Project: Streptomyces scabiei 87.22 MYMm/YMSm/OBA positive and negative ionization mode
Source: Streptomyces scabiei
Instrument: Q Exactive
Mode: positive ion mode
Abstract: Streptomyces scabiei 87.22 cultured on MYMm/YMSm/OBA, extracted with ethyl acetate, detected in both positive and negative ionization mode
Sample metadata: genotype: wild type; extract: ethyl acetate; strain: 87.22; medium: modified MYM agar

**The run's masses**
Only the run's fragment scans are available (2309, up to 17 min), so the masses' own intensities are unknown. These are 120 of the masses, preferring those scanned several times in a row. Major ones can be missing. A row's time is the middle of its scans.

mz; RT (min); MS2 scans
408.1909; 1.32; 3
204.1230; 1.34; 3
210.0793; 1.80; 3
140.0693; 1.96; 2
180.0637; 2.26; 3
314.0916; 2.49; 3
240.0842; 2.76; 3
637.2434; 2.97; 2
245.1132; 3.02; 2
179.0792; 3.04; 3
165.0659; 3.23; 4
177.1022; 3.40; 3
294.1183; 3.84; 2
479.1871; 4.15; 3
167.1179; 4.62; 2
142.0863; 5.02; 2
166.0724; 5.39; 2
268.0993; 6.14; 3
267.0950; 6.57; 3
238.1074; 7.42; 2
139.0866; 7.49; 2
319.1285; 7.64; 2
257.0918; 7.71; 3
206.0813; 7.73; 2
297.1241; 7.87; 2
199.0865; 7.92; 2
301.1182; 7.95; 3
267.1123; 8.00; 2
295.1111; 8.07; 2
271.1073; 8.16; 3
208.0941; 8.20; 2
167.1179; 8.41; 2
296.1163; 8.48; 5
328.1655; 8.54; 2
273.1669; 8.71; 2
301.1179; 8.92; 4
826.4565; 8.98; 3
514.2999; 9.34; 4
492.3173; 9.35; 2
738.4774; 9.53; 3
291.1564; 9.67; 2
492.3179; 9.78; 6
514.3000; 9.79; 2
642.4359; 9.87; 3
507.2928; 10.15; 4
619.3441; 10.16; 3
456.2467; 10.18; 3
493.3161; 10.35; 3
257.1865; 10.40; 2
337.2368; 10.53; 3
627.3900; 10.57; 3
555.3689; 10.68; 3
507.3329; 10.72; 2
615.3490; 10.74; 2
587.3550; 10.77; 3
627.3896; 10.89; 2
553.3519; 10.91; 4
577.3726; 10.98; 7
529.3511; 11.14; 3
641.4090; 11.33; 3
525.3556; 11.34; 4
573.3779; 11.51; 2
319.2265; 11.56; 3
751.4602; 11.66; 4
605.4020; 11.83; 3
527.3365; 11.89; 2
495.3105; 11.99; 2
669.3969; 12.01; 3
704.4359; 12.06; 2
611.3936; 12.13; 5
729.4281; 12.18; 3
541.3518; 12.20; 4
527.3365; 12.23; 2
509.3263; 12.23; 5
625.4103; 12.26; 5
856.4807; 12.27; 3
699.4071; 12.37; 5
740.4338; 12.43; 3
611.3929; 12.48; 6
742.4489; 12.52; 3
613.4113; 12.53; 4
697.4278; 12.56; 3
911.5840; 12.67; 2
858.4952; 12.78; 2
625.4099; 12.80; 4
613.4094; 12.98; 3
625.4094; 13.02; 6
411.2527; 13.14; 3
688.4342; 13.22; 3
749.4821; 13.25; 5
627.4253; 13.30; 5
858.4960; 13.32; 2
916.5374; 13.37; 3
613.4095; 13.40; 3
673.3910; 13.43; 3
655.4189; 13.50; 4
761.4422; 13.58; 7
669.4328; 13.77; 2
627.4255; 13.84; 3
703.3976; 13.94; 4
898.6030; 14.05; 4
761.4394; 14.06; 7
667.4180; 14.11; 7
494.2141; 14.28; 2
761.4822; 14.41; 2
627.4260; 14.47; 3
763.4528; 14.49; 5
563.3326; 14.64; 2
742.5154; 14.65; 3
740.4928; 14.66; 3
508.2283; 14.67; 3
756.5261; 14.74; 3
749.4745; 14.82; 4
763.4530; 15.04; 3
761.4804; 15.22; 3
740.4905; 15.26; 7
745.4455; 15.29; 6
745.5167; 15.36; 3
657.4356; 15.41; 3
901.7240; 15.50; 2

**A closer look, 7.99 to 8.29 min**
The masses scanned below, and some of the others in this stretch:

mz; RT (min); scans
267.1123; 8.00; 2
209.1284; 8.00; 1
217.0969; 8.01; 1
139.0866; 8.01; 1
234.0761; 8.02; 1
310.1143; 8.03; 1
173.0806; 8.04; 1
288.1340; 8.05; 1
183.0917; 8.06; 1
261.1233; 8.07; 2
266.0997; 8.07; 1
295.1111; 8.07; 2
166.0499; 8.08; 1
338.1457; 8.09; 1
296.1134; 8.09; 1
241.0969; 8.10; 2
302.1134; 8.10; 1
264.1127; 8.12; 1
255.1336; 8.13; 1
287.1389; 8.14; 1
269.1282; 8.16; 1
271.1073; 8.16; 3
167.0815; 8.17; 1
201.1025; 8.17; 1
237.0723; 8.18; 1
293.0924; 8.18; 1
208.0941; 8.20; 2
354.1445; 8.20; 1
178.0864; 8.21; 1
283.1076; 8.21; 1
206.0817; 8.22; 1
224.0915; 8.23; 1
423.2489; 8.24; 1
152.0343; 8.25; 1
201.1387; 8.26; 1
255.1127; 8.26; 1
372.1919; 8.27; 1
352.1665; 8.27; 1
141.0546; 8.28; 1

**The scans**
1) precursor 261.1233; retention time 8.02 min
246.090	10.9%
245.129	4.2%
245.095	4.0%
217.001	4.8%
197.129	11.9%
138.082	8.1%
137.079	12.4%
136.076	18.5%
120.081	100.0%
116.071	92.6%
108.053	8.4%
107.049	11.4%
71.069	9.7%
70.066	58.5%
Likely cyclo(tyrosyl-prolyl), O=C1NC(Cc2ccc(O)cc2)C(=O)N2CCCC12 or a close isomer (C14H16N2O3, [M+H]+). Likely class: Carboxylic acids and derivatives.
Annotated peaks: 70.066 = C4H8N+; 107.049 = C7H7O+; 116.071 = C5H10NO2+; 120.081 = C8H10N+; 136.076 = C8H10NO+

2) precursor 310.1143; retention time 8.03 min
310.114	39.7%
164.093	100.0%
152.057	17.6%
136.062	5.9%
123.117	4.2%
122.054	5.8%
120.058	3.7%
Best ion formula, uncertain: C12H16N5O5+.
Annotated peaks: 123.117 = C9H15+; 136.062 = C5H6N5+; 152.057 = C5H6N5O+; 164.093 = C7H10N5+; 310.114 = precursor

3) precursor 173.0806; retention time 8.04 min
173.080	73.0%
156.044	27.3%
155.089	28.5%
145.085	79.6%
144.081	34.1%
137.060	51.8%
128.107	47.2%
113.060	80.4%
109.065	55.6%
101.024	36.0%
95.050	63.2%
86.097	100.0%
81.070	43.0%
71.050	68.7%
Neutral losses: CO to 145.085, 2 H2O to 137.060, C2H4O2 to 113.060, CH2O2 + H2O to 109.065. By mass alone: 113.060 C6H9O2+, 109.065 C7H9O+, 101.024 C4H5O3+, 95.050 C6H7O+. Formula: undetermined. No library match.

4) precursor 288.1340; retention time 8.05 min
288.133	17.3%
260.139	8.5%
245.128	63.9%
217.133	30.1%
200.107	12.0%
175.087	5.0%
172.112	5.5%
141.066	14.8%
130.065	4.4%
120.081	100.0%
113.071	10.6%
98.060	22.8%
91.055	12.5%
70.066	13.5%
Best ion formula, uncertain: C15H18N3O3+.
Annotated peaks: 70.066 = C4H8N+; 91.055 = C7H7+; 98.060 = C5H8NO+; 113.071 = C5H9N2O+; 120.081 = C8H10N+; 130.065 = C9H8N+; 141.066 = C6H9N2O2+; 172.112 = C12H14N+; 175.087 = C10H11N2O+; 200.107 = C13H14NO+ (loss of C2H4N2O2); 217.133 = C13H17N2O+ (loss of C2HNO2); 245.128 = C14H17N2O2+ (loss of HNCO); 260.139 = C14H18N3O2+ (loss of CO); 288.133 = precursor

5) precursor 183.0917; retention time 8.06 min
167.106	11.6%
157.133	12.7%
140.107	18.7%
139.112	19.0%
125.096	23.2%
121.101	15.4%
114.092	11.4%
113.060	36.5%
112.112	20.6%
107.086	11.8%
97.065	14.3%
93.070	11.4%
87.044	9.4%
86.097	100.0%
Best ion formula, uncertain: C12H11N2+. The call may need more than this one scan. Much of the strong signal is not assigned to this ion.

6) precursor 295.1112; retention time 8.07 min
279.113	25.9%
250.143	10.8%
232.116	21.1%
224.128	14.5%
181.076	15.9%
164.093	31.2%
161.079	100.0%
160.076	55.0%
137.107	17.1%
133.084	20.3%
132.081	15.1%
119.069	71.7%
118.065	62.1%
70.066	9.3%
By mass alone: 164.093 C7H10N5+, 137.107 C8H13N2+, 132.081 C9H10N+, 118.065 C8H8N+. Formula: undetermined. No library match.

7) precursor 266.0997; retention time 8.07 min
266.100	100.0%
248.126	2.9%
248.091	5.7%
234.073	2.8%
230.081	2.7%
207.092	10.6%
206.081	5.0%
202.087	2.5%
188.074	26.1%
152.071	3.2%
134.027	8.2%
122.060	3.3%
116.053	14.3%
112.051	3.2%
Neutral losses: CH4O to 234.073. By mass alone: 152.071 C8H10NO2+, 122.060 C7H8NO+, 112.051 C4H6N3O+. Formula: undetermined. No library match.

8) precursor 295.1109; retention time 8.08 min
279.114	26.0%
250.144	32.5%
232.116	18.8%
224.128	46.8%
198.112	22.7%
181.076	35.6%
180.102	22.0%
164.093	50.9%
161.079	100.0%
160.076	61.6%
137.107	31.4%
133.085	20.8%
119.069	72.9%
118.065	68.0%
By mass alone: 164.093 C7H10N5+, 160.076 C10H10NO+, 137.107 C8H13N2+, 118.065 C8H8N+. Formula: undetermined. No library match.

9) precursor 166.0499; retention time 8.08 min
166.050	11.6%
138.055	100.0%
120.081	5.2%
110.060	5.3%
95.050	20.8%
Composition C8H8NO3+; not identified further.
Annotated peaks: 95.050 = C6H7O+ (loss of C2HNO2); 110.060 = C6H8NO+ (loss of C2O2); 138.055 = C7H8NO2+ (loss of CO); 166.050 = precursor

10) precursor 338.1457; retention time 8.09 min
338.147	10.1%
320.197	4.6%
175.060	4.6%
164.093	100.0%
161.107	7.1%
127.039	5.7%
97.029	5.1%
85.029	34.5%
Likely formula C14H19N5O5 ([M+H]+, ion C14H20N5O5+).
Annotated peaks: 85.029 = C4H5O2+; 97.029 = C5H5O2+; 127.039 = C6H7O3+; 161.107 = C10H13N2+; 175.060 = C7H11O5+; 338.147 = precursor

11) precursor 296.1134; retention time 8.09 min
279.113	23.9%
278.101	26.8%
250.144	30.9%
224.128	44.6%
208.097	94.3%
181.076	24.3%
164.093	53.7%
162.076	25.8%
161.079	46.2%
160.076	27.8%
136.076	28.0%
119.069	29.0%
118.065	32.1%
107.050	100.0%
By mass alone: 164.093 C7H10N5+, 162.076 C6H12NO4+, 136.076 C8H10NO+, 118.065 C8H8N+, 107.050 C7H7O+. Formula: undetermined. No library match.

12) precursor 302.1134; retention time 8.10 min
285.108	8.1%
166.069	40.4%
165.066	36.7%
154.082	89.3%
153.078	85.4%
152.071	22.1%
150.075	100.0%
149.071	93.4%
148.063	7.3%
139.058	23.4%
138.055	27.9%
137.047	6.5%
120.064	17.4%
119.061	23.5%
Likely formula C15H15N3O4 ([M+H]+, ion C15H16N3O4+).
Ranked candidates for C15H15N3O4 [M+H]+: Cc1ncc(CO)c(C=NNc2ccc(C(=O)O)cc2)c1O (0.53); Cc1ncc(CO)c(C=NN=Cc2ccc(O)c(O)c2)c1O (0.08); something else (0.39)
Annotated peaks: 119.061 = C7H7N2+; 138.055 = C7H8NO2+; 149.071 = C8H9N2O+; 152.071 = C8H10NO2+; 153.078 = C8H11NO2+•; 165.066 = C8H9N2O2+

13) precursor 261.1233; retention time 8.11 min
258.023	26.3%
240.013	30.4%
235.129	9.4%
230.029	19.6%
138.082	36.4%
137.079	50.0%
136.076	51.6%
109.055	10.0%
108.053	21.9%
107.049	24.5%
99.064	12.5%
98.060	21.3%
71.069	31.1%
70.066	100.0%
Likely cyclo(tyrosyl-prolyl), O=C1NC(Cc2ccc(O)cc2)C(=O)N2CCCC12 or a close isomer (C14H16N2O3, [M+H]+). Likely class: Carboxylic acids and derivatives.
Annotated peaks: 70.066 = C4H8N+; 98.060 = C5H8NO+; 107.049 = C7H7O+; 136.076 = C8H10NO+

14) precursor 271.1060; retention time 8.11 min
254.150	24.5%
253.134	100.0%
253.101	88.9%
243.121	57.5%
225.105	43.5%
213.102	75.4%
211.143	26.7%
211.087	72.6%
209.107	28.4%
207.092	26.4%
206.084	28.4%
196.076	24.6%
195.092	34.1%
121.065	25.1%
By mass alone: 121.065 C8H9O+. Formula: undetermined. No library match.

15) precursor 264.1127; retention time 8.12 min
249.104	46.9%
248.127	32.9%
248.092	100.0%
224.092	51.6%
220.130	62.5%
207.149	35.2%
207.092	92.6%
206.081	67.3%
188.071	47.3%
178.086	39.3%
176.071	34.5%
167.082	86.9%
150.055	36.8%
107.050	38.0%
By mass alone: 107.050 C7H7O+. Formula: undetermined. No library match.

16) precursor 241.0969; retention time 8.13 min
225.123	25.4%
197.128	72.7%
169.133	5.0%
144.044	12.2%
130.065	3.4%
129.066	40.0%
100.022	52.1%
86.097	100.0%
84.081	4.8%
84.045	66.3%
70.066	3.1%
Composition C14H13N2O2+; not identified further. This scan alone may not settle the call.

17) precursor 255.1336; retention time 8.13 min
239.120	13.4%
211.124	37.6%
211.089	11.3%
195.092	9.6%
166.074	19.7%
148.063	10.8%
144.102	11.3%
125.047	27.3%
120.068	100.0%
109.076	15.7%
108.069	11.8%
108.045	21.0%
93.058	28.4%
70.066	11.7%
Neutral losses: C6H10O4 to 109.076. By mass alone: 144.102 C7H14NO2+, 109.076 C6H9N2+, 108.045 C6H6NO+. Formula: undetermined. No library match.

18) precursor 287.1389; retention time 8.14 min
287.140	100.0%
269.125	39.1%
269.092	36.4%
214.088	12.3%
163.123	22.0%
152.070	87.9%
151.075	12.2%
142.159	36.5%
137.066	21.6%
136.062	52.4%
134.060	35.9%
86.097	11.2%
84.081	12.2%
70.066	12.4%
Likely formula C16H18N2O3 ([M+H]+, ion C16H19N2O3+).
Annotated peaks: 70.066 = C4H8N+; 84.081 = C5H10N+; 86.097 = C5H12N+; 134.060 = C8H8NO+; 151.075 = C9H11O2+; 152.070 = C8H10NO2+; 163.123 = C10H15N2+; 287.140 = precursor

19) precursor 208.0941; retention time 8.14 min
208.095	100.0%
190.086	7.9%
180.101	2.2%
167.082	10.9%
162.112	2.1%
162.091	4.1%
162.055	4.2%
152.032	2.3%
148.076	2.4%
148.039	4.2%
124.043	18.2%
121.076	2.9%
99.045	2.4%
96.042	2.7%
Neutral losses: C4H8 to 152.032. By mass alone: 167.082 C8H11N2O2+, 148.039 C8H6NO2+, 99.045 C5H7O2+. Formula: undetermined. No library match.

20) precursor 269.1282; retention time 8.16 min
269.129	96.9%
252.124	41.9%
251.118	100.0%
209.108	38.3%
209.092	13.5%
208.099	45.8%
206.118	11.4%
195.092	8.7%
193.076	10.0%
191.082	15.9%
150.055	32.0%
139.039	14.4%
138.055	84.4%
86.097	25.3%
Best ion formula, uncertain: C16H17N2O2+.
Annotated peaks: 138.055 = C7H8NO2+; 150.055 = C8H8NO2+; 191.082 = C10H11N2O2+ (loss of C6H6); 193.076 = C13H9N2+ (loss of C3H8O2); 195.092 = C13H11N2+ (loss of C3H6O2); 208.099 = C14H12N2+•; 209.108 = C14H13N2+ (loss of C2H4O2); 251.118 = C16H15N2O+ (loss of H2O); 269.129 = precursor

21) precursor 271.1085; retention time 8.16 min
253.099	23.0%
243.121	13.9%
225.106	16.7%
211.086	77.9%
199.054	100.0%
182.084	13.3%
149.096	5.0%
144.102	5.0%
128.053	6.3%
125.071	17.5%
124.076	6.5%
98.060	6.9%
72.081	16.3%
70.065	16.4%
Neutral losses: H2O to 253.099. By mass alone: 149.096 C10H13O+, 125.071 C6H9N2O+, 124.076 C7H10NO+, 98.060 C5H8NO+, 72.081 C4H10N+, 70.065 C4H8N+. Formula: undetermined. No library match.

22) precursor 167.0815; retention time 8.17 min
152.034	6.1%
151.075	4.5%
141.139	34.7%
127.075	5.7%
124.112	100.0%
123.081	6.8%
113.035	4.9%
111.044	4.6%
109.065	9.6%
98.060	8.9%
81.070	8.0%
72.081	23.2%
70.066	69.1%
Best ion formula, uncertain: C8H11N2O2+. This scan alone may not settle the call. Much of the strong signal is not assigned to this ion.

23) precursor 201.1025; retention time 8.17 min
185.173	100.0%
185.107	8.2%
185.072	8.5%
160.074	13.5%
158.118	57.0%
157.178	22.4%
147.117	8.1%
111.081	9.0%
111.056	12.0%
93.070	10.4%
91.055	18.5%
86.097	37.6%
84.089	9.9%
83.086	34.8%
By mass alone: 111.081 C7H11O+, 93.070 C7H9+, 91.055 C7H7+, 83.086 C6H11+. Formula: undetermined. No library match.

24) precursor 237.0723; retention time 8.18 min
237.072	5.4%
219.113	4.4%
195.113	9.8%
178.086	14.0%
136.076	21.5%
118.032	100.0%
Ranked ion formulas (unconfirmed): C8H17N2O2S2+, score 0.29. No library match.

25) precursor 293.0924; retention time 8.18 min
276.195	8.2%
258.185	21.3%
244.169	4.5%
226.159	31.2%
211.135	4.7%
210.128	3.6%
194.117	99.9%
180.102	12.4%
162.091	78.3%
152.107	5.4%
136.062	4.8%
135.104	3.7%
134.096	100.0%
Formula: undetermined. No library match.

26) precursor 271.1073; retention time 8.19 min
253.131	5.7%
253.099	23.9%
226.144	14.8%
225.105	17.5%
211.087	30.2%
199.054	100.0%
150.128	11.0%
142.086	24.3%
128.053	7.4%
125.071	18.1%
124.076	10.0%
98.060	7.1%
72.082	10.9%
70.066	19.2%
Neutral losses: C2H4O2 to 211.087. By mass alone: 142.086 C7H12NO2+, 125.071 C6H9N2O+, 124.076 C7H10NO+, 98.060 C5H8NO+. Formula: undetermined. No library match.

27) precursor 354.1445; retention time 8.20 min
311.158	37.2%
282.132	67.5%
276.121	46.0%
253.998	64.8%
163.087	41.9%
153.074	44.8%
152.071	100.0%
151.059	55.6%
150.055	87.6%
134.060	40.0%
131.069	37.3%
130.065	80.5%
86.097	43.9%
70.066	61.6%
Best ion formula, uncertain: C19H20N3O4+. Another ion of the same compound would help confirm this.
Annotated peaks: 70.066 = C4H8N+; 86.097 = C5H12N+; 130.065 = C9H8N+; 134.060 = C8H8NO+; 150.055 = C8H8NO2+; 152.071 = C8H10NO2+; 163.087 = C9H11N2O+

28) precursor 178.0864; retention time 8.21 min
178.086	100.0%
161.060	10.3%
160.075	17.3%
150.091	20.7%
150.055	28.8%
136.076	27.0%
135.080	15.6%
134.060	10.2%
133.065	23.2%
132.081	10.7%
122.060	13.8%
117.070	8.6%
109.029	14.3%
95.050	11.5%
Composition C10H12NO2+; not identified further.
Annotated peaks: 95.050 = C6H7O+ (loss of C4H5NO); 109.029 = C6H5O2+ (loss of C4H7N); 117.070 = C9H9+ (loss of CH3NO2); 122.060 = C7H8NO+ (loss of C3H4O); 132.081 = C9H10N+ (loss of CH2O2); 133.065 = C9H9O+ (loss of CH3NO); 134.060 = C8H8NO+ (loss of C2H4O); 135.080 = C9H11O+ (loss of HNCO); 136.076 = C8H10NO+ (loss of C2H2O); 150.055 = C8H8NO2+ (loss of C2H4); 150.091 = C9H12NO+ (loss of CO); 160.075 = C10H10NO+ (loss of H2O); 161.060 = C10H9O2+ (loss of NH3); 178.086 = precursor

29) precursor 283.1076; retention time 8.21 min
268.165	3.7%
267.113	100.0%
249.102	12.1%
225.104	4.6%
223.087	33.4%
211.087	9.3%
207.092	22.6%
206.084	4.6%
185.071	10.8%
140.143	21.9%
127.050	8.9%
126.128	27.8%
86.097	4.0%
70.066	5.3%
Composition C16H15N2O3+; not identified further. This scan alone may not settle the call.

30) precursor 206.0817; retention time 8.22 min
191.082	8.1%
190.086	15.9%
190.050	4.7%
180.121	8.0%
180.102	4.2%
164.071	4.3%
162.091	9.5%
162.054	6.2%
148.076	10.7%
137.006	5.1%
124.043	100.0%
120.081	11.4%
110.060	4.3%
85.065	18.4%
Likely calcium adduct ion: CaC6H15N4Na+.

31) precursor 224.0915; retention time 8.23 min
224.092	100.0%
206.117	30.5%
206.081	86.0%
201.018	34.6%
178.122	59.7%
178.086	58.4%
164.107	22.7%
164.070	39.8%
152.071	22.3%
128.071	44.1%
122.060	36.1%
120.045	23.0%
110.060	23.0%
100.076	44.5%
Likely formula C11H13NO4 ([M+H]+, ion C11H14NO4+).
Annotated peaks: 100.076 = C5H10NO+; 110.060 = C6H8NO+; 120.045 = C7H6NO+; 122.060 = C7H8NO+; 128.071 = C6H10NO2+ (loss of C5H4O2); 152.071 = C8H10NO2+ (loss of C3H4O2); 164.070 = C9H10NO2+ (loss of C2H4O2); 178.086 = C10H12NO2+ (loss of CH2O2); 206.081 = C11H12NO3+ (loss of H2O); 224.092 = precursor

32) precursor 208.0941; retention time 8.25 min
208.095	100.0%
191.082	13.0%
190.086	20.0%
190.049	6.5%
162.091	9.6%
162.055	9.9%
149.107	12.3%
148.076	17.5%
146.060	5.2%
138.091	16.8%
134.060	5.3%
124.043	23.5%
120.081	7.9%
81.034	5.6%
By mass alone: 138.091 C8H12NO+, 81.034 C5H5O+. Formula: undetermined. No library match.

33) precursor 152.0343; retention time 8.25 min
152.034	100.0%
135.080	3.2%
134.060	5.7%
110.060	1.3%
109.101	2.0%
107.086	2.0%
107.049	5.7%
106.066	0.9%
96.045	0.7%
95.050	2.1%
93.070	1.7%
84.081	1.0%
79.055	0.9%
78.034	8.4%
Neutral losses: C2H2O3 to 78.034. By mass alone: 96.045 C5H6NO+. Formula: undetermined. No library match.

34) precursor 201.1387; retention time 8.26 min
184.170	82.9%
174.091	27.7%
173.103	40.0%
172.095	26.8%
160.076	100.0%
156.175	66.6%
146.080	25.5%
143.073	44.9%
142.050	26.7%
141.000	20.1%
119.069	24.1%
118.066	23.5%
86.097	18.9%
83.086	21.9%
By mass alone: 118.066 C8H8N+, 86.097 C5H12N+, 83.086 C6H11+. Formula: undetermined. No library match.

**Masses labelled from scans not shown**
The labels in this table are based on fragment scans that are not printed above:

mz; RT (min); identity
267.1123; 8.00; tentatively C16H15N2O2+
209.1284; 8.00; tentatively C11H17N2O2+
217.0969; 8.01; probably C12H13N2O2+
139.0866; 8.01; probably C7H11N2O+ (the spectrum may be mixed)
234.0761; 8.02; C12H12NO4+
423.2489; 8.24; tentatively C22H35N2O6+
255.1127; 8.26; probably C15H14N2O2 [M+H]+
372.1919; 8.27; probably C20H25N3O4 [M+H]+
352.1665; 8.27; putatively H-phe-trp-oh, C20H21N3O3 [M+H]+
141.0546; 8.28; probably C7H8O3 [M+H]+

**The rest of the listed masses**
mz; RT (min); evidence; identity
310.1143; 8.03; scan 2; tentatively C12H16N5O5+
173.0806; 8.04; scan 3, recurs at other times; unlabelled (perhaps background, or a peak's tail)
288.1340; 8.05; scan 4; tentatively C15H18N3O3+
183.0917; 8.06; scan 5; tentatively C12H11N2+ (the spectrum may be mixed)
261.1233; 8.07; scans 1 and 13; likely cyclo(tyrosyl-prolyl) or an isomer, C14H16N2O3 [M+H]+
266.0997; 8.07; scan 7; unlabelled
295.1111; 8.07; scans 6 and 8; unlabelled
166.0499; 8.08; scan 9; C8H8NO3+
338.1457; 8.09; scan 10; probably C14H19N5O5 [M+H]+
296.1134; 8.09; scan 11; unlabelled
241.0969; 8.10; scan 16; probably C14H13N2O2+
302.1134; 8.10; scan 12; probably C15H15N3O4 [M+H]+
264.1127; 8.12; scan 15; unlabelled
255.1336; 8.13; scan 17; unlabelled
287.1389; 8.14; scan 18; probably C16H18N2O3 [M+H]+
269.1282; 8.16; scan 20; tentatively C16H17N2O2+
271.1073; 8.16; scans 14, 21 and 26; unlabelled
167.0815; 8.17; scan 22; tentatively C8H11N2O2+ (the spectrum may be mixed)
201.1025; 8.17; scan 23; unlabelled
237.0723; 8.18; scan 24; unlabelled
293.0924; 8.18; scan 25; unlabelled
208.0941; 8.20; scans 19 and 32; unlabelled
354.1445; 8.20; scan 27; tentatively C19H20N3O4+
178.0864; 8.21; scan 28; C10H12NO2+
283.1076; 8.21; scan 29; probably C16H15N2O3+
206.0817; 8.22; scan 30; probably a calcium adduct ion
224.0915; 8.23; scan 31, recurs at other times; probably C11H13NO4 [M+H]+ (perhaps background, or a peak's tail)
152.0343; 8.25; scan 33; unlabelled
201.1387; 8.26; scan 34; unlabelled